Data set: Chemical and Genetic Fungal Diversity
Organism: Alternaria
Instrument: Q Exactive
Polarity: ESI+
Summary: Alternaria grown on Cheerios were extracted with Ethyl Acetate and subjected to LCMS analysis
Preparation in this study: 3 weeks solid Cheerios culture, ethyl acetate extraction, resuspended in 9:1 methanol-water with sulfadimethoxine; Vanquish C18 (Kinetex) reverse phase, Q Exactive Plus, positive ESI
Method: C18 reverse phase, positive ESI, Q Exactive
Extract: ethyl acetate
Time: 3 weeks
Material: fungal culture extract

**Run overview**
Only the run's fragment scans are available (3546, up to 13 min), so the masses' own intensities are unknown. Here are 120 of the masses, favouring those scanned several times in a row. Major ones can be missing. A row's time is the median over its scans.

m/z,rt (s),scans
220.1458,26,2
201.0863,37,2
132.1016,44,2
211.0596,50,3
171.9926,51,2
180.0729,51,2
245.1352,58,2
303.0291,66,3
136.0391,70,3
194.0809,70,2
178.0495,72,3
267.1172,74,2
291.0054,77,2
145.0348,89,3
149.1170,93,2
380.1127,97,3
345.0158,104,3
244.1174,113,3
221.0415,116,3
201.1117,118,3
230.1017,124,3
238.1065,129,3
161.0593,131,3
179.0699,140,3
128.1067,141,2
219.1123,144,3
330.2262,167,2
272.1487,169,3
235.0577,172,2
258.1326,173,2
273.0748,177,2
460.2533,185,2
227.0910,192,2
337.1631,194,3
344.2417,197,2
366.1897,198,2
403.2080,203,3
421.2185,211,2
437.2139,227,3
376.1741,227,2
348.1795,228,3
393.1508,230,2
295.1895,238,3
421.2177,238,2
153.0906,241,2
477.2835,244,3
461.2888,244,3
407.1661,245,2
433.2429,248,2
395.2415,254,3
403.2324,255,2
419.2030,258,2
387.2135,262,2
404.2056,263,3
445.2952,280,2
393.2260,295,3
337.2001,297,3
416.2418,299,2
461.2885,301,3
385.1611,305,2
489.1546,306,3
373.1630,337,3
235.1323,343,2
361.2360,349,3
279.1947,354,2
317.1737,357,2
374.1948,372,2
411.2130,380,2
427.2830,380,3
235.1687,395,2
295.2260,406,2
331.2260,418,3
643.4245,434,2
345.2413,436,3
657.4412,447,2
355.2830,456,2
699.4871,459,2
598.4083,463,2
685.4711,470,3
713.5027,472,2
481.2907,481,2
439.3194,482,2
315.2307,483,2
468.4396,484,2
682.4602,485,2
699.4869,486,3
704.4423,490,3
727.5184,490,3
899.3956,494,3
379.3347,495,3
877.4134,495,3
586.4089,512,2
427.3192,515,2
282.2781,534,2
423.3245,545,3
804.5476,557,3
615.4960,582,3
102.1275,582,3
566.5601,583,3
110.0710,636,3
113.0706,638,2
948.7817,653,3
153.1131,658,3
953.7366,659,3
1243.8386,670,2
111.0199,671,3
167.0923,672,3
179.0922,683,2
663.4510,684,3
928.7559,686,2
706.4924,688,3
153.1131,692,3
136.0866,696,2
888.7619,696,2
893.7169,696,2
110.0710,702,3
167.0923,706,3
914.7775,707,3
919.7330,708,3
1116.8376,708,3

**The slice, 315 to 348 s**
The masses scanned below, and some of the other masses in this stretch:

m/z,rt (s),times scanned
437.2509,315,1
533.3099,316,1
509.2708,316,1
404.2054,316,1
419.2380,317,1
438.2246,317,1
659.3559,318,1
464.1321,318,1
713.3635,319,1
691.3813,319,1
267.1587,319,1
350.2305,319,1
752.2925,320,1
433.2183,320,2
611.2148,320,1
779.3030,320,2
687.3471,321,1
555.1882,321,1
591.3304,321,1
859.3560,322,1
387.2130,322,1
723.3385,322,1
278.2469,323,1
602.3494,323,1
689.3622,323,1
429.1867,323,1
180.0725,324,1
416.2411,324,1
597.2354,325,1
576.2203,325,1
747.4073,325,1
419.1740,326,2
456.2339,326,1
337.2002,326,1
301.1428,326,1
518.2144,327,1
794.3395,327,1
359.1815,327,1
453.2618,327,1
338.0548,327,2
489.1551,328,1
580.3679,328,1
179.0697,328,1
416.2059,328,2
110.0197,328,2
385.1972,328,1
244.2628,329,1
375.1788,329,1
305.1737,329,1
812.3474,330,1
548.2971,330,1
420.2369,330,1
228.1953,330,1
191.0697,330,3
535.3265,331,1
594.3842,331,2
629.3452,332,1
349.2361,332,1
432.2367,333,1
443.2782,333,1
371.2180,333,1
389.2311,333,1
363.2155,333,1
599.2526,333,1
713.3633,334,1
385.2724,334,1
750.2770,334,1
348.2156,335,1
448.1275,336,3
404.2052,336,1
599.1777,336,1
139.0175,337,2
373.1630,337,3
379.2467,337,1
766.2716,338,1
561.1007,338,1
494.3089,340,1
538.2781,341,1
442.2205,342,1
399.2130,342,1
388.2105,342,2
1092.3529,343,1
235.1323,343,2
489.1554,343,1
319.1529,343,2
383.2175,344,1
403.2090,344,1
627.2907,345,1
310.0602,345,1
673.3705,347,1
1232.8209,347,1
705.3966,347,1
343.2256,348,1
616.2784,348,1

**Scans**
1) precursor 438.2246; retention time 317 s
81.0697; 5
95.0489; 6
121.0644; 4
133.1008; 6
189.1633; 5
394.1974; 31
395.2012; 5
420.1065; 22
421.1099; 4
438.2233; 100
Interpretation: C24H33NNaO5+; most likely C24H33NO5 as [M+Na]+. No structure assigned.
Peaks:
438.2233 = C24H33NNaO5+ precursor
394.1974 = C22H29NNaO4+ (loss of C2H4O)
189.1633 = C14H21+
133.1008 = C10H13+
121.0644 = C8H9O+
95.0489 = C6H7O+
81.0697 = C6H9+

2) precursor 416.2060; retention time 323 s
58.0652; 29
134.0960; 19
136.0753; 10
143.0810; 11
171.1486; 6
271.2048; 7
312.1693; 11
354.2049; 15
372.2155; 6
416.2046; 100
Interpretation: C23H30NO6+; most likely C23H29NO6 as [M+H]+. No structure assigned. This scan alone may not settle the call.
Peaks:
416.2046 = C23H30NO6+ precursor
372.2155 = C22H30NO4+ (loss of CO2)
354.2049 = C22H28NO3+ (loss of CH2O3)
271.2048 = C19H27O+
136.0753 = C8H10NO+
134.0960 = C9H12N+
58.0652 = C3H8N+

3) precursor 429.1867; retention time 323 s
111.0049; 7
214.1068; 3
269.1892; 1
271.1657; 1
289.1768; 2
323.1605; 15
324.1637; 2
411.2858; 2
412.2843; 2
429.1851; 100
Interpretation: C22H30NaO7+; most likely C22H30O7 as [M+Na]+. No structure assigned.
Peaks:
429.1851 = C22H30NaO7+ precursor
323.1605 = C19H24NaO3+
289.1768 = C16H26NaO3+
271.1657 = C16H24NaO2+
269.1892 = C19H25O+
111.0049 = C3H4NaO3+

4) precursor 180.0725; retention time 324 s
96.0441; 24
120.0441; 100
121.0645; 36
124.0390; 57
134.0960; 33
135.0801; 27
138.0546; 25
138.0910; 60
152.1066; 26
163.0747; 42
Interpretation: By mass alone: 134.0960 C9H12N+, 96.0441 C5H6NO+.

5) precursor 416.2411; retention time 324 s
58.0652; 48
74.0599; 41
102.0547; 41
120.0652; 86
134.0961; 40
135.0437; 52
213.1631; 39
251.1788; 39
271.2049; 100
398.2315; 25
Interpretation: Best ion formula, uncertain: C24H34NO5+. This scan alone may not settle the call.
Peaks:
398.2315 = C24H32NO4+ (loss of H2O)
271.2049 = C19H27O+
251.1788 = C19H23+
213.1631 = C16H21+
135.0437 = C8H7O2+
134.0961 = C9H12N+
120.0652 = C4H10NO3+
102.0547 = C4H8NO2+
74.0599 = C3H8NO+
58.0652 = C3H8N+

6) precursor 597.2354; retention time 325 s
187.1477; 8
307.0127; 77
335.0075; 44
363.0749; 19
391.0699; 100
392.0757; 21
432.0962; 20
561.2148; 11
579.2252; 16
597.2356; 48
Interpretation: Losses from the precursor: H2O to 579.2252, 2 H2O to 561.2148. Candidate ion formulas, none certain: C30H37N4O7S+, score 0.20.

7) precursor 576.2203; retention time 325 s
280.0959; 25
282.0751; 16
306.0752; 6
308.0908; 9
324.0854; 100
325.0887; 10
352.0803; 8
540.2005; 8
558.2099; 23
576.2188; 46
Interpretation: C32H34NO9+; most likely C32H33NO9 as [M+H]+. No structure assigned.
Peaks:
576.2188 = C32H34NO9+ precursor
558.2099 = C32H32NO8+ (loss of H2O)
540.2005 = C32H30NO7+ (loss of 2 H2O)
352.0803 = C19H14NO6+
324.0854 = C18H14NO5+
308.0908 = C18H14NO4+
306.0752 = C18H12NO4+
282.0751 = C16H12NO4+
280.0959 = C17H14NO3+

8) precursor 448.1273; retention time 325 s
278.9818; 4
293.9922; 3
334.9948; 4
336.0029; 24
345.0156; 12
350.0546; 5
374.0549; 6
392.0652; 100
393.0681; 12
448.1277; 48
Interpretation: Reads as metal adduct ion.

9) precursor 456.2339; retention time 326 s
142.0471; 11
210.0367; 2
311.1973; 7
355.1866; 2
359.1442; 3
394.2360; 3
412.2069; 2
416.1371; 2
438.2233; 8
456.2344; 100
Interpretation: C24H35NNaO6+; most likely C24H35NO6 as [M+Na]+. No structure assigned. This scan alone may not settle the call.
Peaks:
456.2344 = C24H35NNaO6+ precursor
438.2233 = C24H33NNaO5+ (loss of H2O)
412.2069 = C22H31NNaO5+ (loss of C2H4O)
359.1442 = C18H24NaO6+ (loss of C6H11N)
355.1866 = C20H28NaO4+
311.1973 = C19H28NaO2+
210.0367 = C7H9NNaO5+
142.0471 = C4H9NNaO3+

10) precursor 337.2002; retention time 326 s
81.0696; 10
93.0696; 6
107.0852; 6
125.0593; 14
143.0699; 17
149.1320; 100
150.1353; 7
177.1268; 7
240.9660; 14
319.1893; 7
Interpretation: C19H29O5+; most likely C19H28O5 as [M+H]+. No structure assigned.
Peaks:
319.1893 = C19H27O4+ (loss of H2O)
177.1268 = C12H17O+
149.1320 = C11H17+
143.0699 = C7H11O3+
125.0593 = C7H9O2+
107.0852 = C8H11+
93.0696 = C7H9+
81.0696 = C6H9+

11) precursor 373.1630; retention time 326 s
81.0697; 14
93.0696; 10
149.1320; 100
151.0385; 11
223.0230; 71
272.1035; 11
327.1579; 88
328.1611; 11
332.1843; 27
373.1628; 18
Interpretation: Best ion formula, uncertain: C21H25O6+. This scan alone may not settle the call.
Peaks:
373.1628 = C21H25O6+ precursor
327.1579 = C20H23O4+ (loss of CH2O2)
272.1035 = C16H16O4+•
223.0230 = C10H7O6+
151.0385 = C8H7O3+
149.1320 = C11H17+
93.0696 = C7H9+
81.0697 = C6H9+

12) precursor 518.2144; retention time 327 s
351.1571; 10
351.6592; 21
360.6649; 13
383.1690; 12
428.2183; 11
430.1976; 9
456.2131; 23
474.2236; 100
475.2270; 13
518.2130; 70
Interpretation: C28H33NNaO7+; most likely C28H33NO7 as [M+Na]+. No structure assigned. Likely class: Cytochalasans.
Peaks:
518.2130 = C28H33NNaO7+ precursor
474.2236 = C27H33NNaO5+ (loss of CO2)
456.2131 = C27H31NNaO4+ (loss of CH2O3)
430.1976 = C25H29NNaO4+ (loss of C3H4O3)
428.2183 = C26H31NNaO3+ (loss of C2H2O4)
383.1690 = C20H26NNaO5+•

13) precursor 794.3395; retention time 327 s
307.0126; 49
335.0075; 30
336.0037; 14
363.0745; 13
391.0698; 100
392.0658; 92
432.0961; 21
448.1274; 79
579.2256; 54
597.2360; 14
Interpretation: Best ion formula, uncertain: C42H52NO14+. Another ion of the same compound would help confirm this.

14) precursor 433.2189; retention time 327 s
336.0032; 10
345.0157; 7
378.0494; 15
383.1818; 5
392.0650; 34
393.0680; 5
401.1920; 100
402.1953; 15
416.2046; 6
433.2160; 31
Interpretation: Best ion formula, uncertain: C22H34NaO7+.
Peaks:
433.2160 = C22H34NaO7+ precursor
401.1920 = C21H30NaO6+ (loss of CH4O)

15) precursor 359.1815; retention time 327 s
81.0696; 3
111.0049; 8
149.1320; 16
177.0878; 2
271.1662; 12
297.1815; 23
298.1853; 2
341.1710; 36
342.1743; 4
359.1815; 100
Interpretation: Elutes with scan 10, and together they fit one molecule, C19H28O5, as [M+H]+ there and [M+Na]+ here. That would make the ion C19H28NaO5+.
Peaks:
359.1815 = C19H28NaO5+ precursor
341.1710 = C19H26NaO4+ (loss of H2O)
297.1815 = C18H26NaO2+ (loss of CH2O3)
271.1662 = C16H24NaO2+ (loss of C3H4O3)
177.0878 = C9H14NaO2+
149.1320 = C11H17+
111.0049 = C3H4NaO3+
81.0696 = C6H9+

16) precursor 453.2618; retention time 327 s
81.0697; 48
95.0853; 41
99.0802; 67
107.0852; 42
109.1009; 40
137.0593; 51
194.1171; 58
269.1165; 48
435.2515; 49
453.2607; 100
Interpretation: Losses from the precursor: H2O to 435.2515. By mass alone: 109.1009 C8H13+, 107.0852 C8H11+, 99.0802 C6H11O+, 95.0853 C7H11+, 81.0697 C6H9+. Candidate ion formulas, none certain: C23H38ClN4O3+, score 0.11.

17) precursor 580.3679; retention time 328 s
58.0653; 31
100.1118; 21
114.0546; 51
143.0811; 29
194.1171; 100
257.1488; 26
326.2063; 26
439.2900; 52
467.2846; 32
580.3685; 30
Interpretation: [M+H]+ of C29H49N5O7; a weak lead is CCC(C)C1NC(=O)C2CCCN2C(=O)C(C(C)C)OC(=O)CCNC(=O)C(C)N(C)C(=O)C(C(C)C)N(C)C1=O or something close to it. Likely class: Peptidomimetics.
Peaks:
580.3685 = C29H50N5O7+ precursor
467.2846 = C23H39N4O6+
439.2900 = C22H39N4O5+
326.2063 = C16H28N3O4+
257.1488 = C12H21N2O4+
194.1171 = C11H16NO2+
143.0811 = C6H11N2O2+
114.0546 = C5H8NO2+
100.1118 = C6H14N+
58.0653 = C3H8N+

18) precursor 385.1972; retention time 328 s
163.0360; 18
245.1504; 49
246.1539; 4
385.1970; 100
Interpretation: C21H30NaO5+; most likely C21H30O5 as [M+Na]+. No structure assigned.
Peaks:
385.1970 = C21H30NaO5+ precursor
245.1504 = C14H22NaO2+
163.0360 = C7H8NaO3+
Chance of each structure for C21H30O5 [M+Na]+:
0.06 Talarolutin A, CC1CC(=O)C2=C(O1)OC1(C)CCC3C(C)(C)C(O)CC(=O)C3(C)C1C2
0.04 CC1CC(=O)C2=C(O1)OC1(C)CCC3(O)C(C)(C)CCC(=O)C3(C)C1C2
0.90 other

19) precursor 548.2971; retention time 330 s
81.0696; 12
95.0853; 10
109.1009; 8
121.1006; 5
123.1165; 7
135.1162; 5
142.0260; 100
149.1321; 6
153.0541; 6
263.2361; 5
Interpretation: [M+H]+ of C26H46NO9P; best candidate, uncertain: AKML D, CC1CCCC=CCCCCCCCCC(O)C(O)C2OC2C(OP(=O)(O)OCCN)CC=CC(=O)O1.
Peaks:
263.2361 = C18H31O+
153.0541 = C8H9O3+
149.1321 = C11H17+
142.0260 = C2H9NO4P+
135.1162 = C10H15+
123.1165 = C9H15+
121.1006 = C9H13+
109.1009 = C8H13+
95.0853 = C7H11+
81.0696 = C6H9+
Chance of each structure for C26H46NO9P [M+H]+:
0.66 AKML D, CC1CCCC=CCCCCCCCCC(O)C(O)C2OC2C(OP(=O)(O)OCCN)CC=CC(=O)O1
0.34 other

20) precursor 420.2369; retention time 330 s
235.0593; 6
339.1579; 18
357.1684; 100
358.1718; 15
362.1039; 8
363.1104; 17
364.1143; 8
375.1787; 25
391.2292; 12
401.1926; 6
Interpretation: C23H34NO6+; most likely C23H30O6 as [M+NH4]+. No structure assigned.
Peaks:
375.1787 = C21H27O6+ (loss of C2H7N)
357.1684 = C21H25O5+
339.1579 = C21H23O4+
235.0593 = C12H11O5+

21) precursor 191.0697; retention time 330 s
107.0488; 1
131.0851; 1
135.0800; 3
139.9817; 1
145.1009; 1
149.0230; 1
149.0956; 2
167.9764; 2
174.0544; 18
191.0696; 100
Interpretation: Reads as calcium adduct ion (CaC5H15N2O3+).

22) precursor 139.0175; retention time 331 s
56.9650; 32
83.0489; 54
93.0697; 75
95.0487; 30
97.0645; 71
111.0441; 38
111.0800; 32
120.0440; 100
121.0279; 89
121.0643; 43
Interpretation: Reads as calcium adduct ion (CaC4H7N2O+). This scan alone may not settle the call.

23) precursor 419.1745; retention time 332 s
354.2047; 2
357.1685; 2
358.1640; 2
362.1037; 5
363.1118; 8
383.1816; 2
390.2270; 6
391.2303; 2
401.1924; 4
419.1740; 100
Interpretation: Losses from the precursor: C4H8 to 363.1118.

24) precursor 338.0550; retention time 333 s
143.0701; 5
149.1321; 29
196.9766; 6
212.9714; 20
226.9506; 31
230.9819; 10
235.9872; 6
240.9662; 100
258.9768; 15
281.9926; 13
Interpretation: Reads as inorganic or metal-containing ion. This scan alone may not settle the call.

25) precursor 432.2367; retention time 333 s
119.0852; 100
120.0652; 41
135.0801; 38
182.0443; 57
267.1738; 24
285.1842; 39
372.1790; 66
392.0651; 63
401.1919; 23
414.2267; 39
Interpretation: C24H34NO6+; most likely C24H33NO6 as [M+H]+. No structure assigned.
Peaks:
414.2267 = C24H32NO5+ (loss of H2O)
372.1790 = C21H26NO5+ (loss of C3H8O)
285.1842 = C19H25O2+
267.1738 = C19H23O+
182.0443 = C8H8NO4+
135.0801 = C9H11O+
120.0652 = C4H10NO3+
119.0852 = C9H11+

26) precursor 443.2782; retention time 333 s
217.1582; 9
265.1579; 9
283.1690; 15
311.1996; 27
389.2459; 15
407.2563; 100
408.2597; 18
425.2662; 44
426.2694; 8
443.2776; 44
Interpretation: Ion formula C27H39O5+; adduct and structure open.
Peaks:
443.2776 = C27H39O5+ precursor
425.2662 = C27H37O4+ (loss of H2O)
407.2563 = C27H35O3+ (loss of 2 H2O)
389.2459 = C27H33O2+ (loss of 3 H2O)
311.1996 = C21H27O2+
283.1690 = C19H23O2+
265.1579 = C19H21O+
217.1582 = C15H21O+

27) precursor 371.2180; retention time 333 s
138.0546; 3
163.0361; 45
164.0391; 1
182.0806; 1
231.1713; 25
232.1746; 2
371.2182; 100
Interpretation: C21H32NaO4+; most likely C21H32O4 as [M+Na]+. No structure assigned.
Peaks:
371.2182 = C21H32NaO4+ precursor
231.1713 = C14H24NaO+
163.0361 = C7H8NaO3+
Chance of each structure for C21H32O4 [M+Na]+:
0.06 ACTG toxin B, CC(C)=CCC=C(C)C1CCC(C)(O)C1CC1=C(O)CCC(O)C1=O
0.06 CC(C)=CCCC(C)C1(O)CCC2(C)OC3=C(CC21)C(=O)C(O)CC3
0.04 Tricycloalternarene I, CC(C)=CCCC(C)(O)C1CCC2(C)OC3=C(CC12)C(=O)C(O)CC3
0.84 other

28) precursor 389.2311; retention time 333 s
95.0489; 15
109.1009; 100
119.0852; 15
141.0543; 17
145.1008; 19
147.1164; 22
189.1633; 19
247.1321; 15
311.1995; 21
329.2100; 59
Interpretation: Ion formula C23H33O5+; adduct and structure open. Likely class: Prenol lipids.
Peaks:
329.2100 = C21H29O3+ (loss of C2H4O2)
311.1995 = C21H27O2+ (loss of C2H6O3)
247.1321 = C15H19O3+
189.1633 = C14H21+
147.1164 = C11H15+
145.1008 = C11H13+
141.0543 = C7H9O3+
119.0852 = C9H11+
109.1009 = C8H13+
95.0489 = C6H7O+

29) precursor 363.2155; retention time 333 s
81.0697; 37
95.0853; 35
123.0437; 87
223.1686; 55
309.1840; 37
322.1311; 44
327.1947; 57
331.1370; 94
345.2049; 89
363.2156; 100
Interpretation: C21H31O5+; most likely C21H30O5 as [M+H]+. No structure assigned. Likely class: Prenol lipids.
Peaks:
363.2156 = C21H31O5+ precursor
345.2049 = C21H29O4+ (loss of H2O)
327.1947 = C21H27O3+ (loss of 2 H2O)
309.1840 = C21H25O2+ (loss of 3 H2O)
223.1686 = C14H23O2+
123.0437 = C7H7O2+
95.0853 = C7H11+
81.0697 = C6H9+
Chance of each structure for C21H30O5 [M+H]+:
0.08 Tricycloalternarene K, CC(CCCC(C)C1=CCC2(C)OC3=C(CC12)C(=O)CCC3O)C(=O)O
0.04 CC(CCCC(C)C1=CCC2(C)OC3=C(CC12)C(=O)C(O)CC3)C(=O)O
0.03 CC(C=O)=CCCC(C)C1=CCC(C)(O)C1CC1=C(O)CCC(O)C1=O
0.85 other

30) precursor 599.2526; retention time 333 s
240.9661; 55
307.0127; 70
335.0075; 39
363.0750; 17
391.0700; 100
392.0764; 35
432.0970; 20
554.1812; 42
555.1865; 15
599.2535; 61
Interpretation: Candidate ion formulas, none certain: C30H39N4O7S+, score 0.09.

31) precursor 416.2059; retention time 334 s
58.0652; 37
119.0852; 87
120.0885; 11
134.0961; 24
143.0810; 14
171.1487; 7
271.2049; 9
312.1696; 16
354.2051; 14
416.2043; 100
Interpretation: C23H30NO6+; most likely C23H29NO6 as [M+H]+. No structure assigned. This scan alone may not settle the call.
Peaks:
416.2043 = C23H30NO6+ precursor
354.2051 = C22H28NO3+ (loss of CH2O3)
271.2049 = C19H27O+
134.0961 = C9H12N+
119.0852 = C9H11+
58.0652 = C3H8N+

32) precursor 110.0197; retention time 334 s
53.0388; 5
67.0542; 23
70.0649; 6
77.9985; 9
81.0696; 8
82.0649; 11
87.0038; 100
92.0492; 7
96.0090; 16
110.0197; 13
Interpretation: Not annotated.

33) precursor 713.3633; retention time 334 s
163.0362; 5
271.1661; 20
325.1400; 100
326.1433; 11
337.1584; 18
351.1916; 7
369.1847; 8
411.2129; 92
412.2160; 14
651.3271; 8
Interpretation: Candidate ion formulas, none certain: C33H58N2NaO11S+, score 0.15.

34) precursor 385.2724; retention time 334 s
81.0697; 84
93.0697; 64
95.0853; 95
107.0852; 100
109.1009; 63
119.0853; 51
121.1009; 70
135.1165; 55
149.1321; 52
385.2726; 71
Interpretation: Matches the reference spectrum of terpestacin. Formula C25H38O4, ion [M+H-H2O]+, structure CC1=CCC2(C)C(=O)C(O)=C(C(C)CO)C2CC=C(C)C(O)CCC(C)=CCC1. Belongs to Organic oxygen compounds / Organooxygen compounds.
Peaks:
385.2726 = C25H37O3+ precursor
149.1321 = C11H17+
135.1165 = C10H15+
121.1009 = C9H13+
119.0853 = C9H11+
109.1009 = C8H13+
107.0852 = C8H11+
95.0853 = C7H11+
93.0697 = C7H9+
81.0697 = C6H9+

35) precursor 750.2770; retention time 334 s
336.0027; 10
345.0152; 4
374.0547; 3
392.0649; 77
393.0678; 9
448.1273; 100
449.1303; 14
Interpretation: Candidate ion formulas, none certain: C32H48NO19+, score 0.09.

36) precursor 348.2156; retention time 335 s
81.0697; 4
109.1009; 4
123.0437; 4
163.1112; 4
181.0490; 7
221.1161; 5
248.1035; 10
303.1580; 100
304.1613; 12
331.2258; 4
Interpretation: Best ion formula, uncertain: C20H30NO4+.
Peaks:
303.1580 = C18H23O4+ (loss of C2H7N)
248.1035 = C14H16O4+•
221.1161 = C13H17O3+
181.0490 = C9H9O4+
163.1112 = C11H15O+
123.0437 = C7H7O2+
109.1009 = C8H13+
81.0697 = C6H9+

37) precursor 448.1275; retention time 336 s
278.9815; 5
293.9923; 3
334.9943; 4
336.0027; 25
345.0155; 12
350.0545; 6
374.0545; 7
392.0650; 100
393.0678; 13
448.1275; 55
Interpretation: Reads as metal adduct ion.

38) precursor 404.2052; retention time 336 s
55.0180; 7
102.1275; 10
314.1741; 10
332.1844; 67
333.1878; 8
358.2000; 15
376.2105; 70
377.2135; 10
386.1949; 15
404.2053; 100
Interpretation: C22H30NO6+; most likely C22H29NO6 as [M+H]+. No structure assigned.
Peaks:
404.2053 = C22H30NO6+ precursor
386.1949 = C22H28NO5+ (loss of H2O)
376.2105 = C21H30NO5+ (loss of CO)
358.2000 = C21H28NO4+ (loss of CH2O2)
332.1844 = C19H26NO4+ (loss of C3H4O2)
314.1741 = C19H24NO3+ (loss of C3H6O3)
102.1275 = C6H16N+
55.0180 = C3H3O+

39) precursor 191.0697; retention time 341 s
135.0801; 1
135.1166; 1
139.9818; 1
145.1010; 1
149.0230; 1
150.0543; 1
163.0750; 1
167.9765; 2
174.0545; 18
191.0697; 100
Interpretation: Best ion formula, uncertain: C11H11O3+. This scan alone may not settle the call.

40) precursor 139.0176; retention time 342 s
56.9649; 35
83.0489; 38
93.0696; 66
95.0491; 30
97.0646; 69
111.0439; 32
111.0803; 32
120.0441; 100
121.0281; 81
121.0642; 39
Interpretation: Reads as calcium adduct ion (CaC4H7N2O+). This scan alone may not settle the call.

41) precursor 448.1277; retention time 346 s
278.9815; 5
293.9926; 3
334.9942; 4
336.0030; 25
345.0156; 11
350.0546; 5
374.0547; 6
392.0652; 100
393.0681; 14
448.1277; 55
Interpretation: Reads as metal adduct ion.

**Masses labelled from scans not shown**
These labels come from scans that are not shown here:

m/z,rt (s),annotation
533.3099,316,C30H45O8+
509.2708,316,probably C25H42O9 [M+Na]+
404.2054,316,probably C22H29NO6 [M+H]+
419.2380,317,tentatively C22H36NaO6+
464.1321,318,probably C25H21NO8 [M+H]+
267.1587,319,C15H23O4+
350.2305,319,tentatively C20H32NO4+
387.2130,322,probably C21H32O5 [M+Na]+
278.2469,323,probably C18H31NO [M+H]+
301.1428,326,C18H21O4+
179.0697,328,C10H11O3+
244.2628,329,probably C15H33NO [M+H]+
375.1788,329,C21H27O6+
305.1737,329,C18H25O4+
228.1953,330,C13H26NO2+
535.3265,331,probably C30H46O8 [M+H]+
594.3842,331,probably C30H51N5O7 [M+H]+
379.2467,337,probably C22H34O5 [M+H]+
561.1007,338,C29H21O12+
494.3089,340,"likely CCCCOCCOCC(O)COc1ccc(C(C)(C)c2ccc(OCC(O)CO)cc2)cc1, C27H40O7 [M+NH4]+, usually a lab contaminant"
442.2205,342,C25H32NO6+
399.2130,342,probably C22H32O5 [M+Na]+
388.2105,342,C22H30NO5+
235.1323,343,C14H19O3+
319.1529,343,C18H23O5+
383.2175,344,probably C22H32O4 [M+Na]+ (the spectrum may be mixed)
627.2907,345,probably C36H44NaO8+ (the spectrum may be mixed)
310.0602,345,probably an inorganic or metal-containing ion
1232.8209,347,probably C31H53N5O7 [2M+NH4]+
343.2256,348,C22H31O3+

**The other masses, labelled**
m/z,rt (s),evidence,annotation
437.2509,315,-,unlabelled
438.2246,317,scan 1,probably C24H33NO5 [M+Na]+
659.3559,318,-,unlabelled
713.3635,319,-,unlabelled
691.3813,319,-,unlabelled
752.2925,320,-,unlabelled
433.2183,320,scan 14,tentatively C22H34NaO7+
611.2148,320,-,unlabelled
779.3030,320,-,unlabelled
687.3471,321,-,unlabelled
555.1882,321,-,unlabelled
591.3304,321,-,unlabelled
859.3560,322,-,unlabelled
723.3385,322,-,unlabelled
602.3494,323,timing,probably [M+Na]+ of the molecule that gives 580.3679 (C29H49N5O7)
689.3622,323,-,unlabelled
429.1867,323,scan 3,probably C22H30O7 [M+Na]+
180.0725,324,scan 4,unlabelled
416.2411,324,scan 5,tentatively C24H34NO5+
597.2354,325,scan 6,unlabelled
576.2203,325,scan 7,probably C32H33NO9 [M+H]+
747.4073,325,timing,probably [2M+Na]+ of the molecule that gives 385.1972 (C21H30O5)
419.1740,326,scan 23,unlabelled
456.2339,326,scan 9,probably C24H35NO6 [M+Na]+
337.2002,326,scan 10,probably C19H28O5 [M+H]+
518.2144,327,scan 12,probably C28H33NO7 [M+Na]+
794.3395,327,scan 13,tentatively C42H52NO14+
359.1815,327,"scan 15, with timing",probably [M+Na]+ of the molecule that gives 337.2002 (C19H28O5)
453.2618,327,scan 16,unlabelled
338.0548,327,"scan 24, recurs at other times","probably an inorganic or metal-containing ion (perhaps background, or a peak's tail)"
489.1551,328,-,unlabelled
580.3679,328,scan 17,"tentatively CCC(C)C1NC(=O)C2CCCN2C(=O)C(C(C)C)OC(=O)CCNC(=O)C(C)N(C)C(=O)C(C(C)C)N(C)C1=O or an isomer, C29H49N5O7 [M+H]+"
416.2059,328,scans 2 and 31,probably C23H29NO6 [M+H]+
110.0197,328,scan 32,unlabelled
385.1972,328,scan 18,probably C21H30O5 [M+Na]+
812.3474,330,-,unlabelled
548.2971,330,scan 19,"tentatively AKML D, C26H46NO9P [M+H]+"
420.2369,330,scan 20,probably C23H30O6 [M+NH4]+
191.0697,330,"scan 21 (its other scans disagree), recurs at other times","probably a calcium adduct ion (perhaps background, or a peak's tail)"
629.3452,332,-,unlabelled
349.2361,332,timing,probably [M+H]+ of the molecule that gives 371.2180 (C21H32O4)
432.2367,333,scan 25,probably C24H33NO6 [M+H]+
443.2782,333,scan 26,C27H39O5+
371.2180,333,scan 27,probably C21H32O4 [M+Na]+
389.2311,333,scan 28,C23H33O5+
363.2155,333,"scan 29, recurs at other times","probably C21H30O5 [M+H]+ (perhaps background, or a peak's tail)"
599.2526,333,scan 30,unlabelled
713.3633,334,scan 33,unlabelled
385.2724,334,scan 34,"putatively terpestacin, C25H38O4 [M+H-H2O]+"
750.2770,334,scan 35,unlabelled
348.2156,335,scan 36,tentatively C20H30NO4+
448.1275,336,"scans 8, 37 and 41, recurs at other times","probably a metal adduct ion (perhaps background, or a peak's tail)"
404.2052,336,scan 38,probably C22H29NO6 [M+H]+
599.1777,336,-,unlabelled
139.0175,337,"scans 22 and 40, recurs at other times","probably a calcium adduct ion (perhaps background, or a peak's tail)"
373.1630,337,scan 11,tentatively C21H25O6+
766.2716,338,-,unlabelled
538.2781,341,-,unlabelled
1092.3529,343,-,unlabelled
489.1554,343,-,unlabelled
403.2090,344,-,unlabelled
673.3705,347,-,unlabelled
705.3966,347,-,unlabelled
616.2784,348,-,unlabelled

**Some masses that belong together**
- At 326 s, 2 masses probably come from one molecule, C19H28O5: 337.2002 [M+H]+ and 359.1815 [M+Na]+.
- At 328 s, 2 masses probably come from one molecule, tentatively CCC(C)C1NC(=O)C2CCCN2C(=O)C(C(C)C)OC(=O)CCNC(=O)C(C)N(C)C(=O)C(C(C)C)N(C)C1=O or an isomer (C29H49N5O7): 580.3679 [M+H]+ and 602.3494 [M+Na]+.
- At 328 s, 2 masses probably come from one molecule, C21H30O5: 385.1972 [M+Na]+ and 747.4073 [2M+Na]+.
- At 333 s, 2 masses probably come from one molecule, C21H32O4: 371.2180 [M+Na]+ and 349.2361 [M+H]+.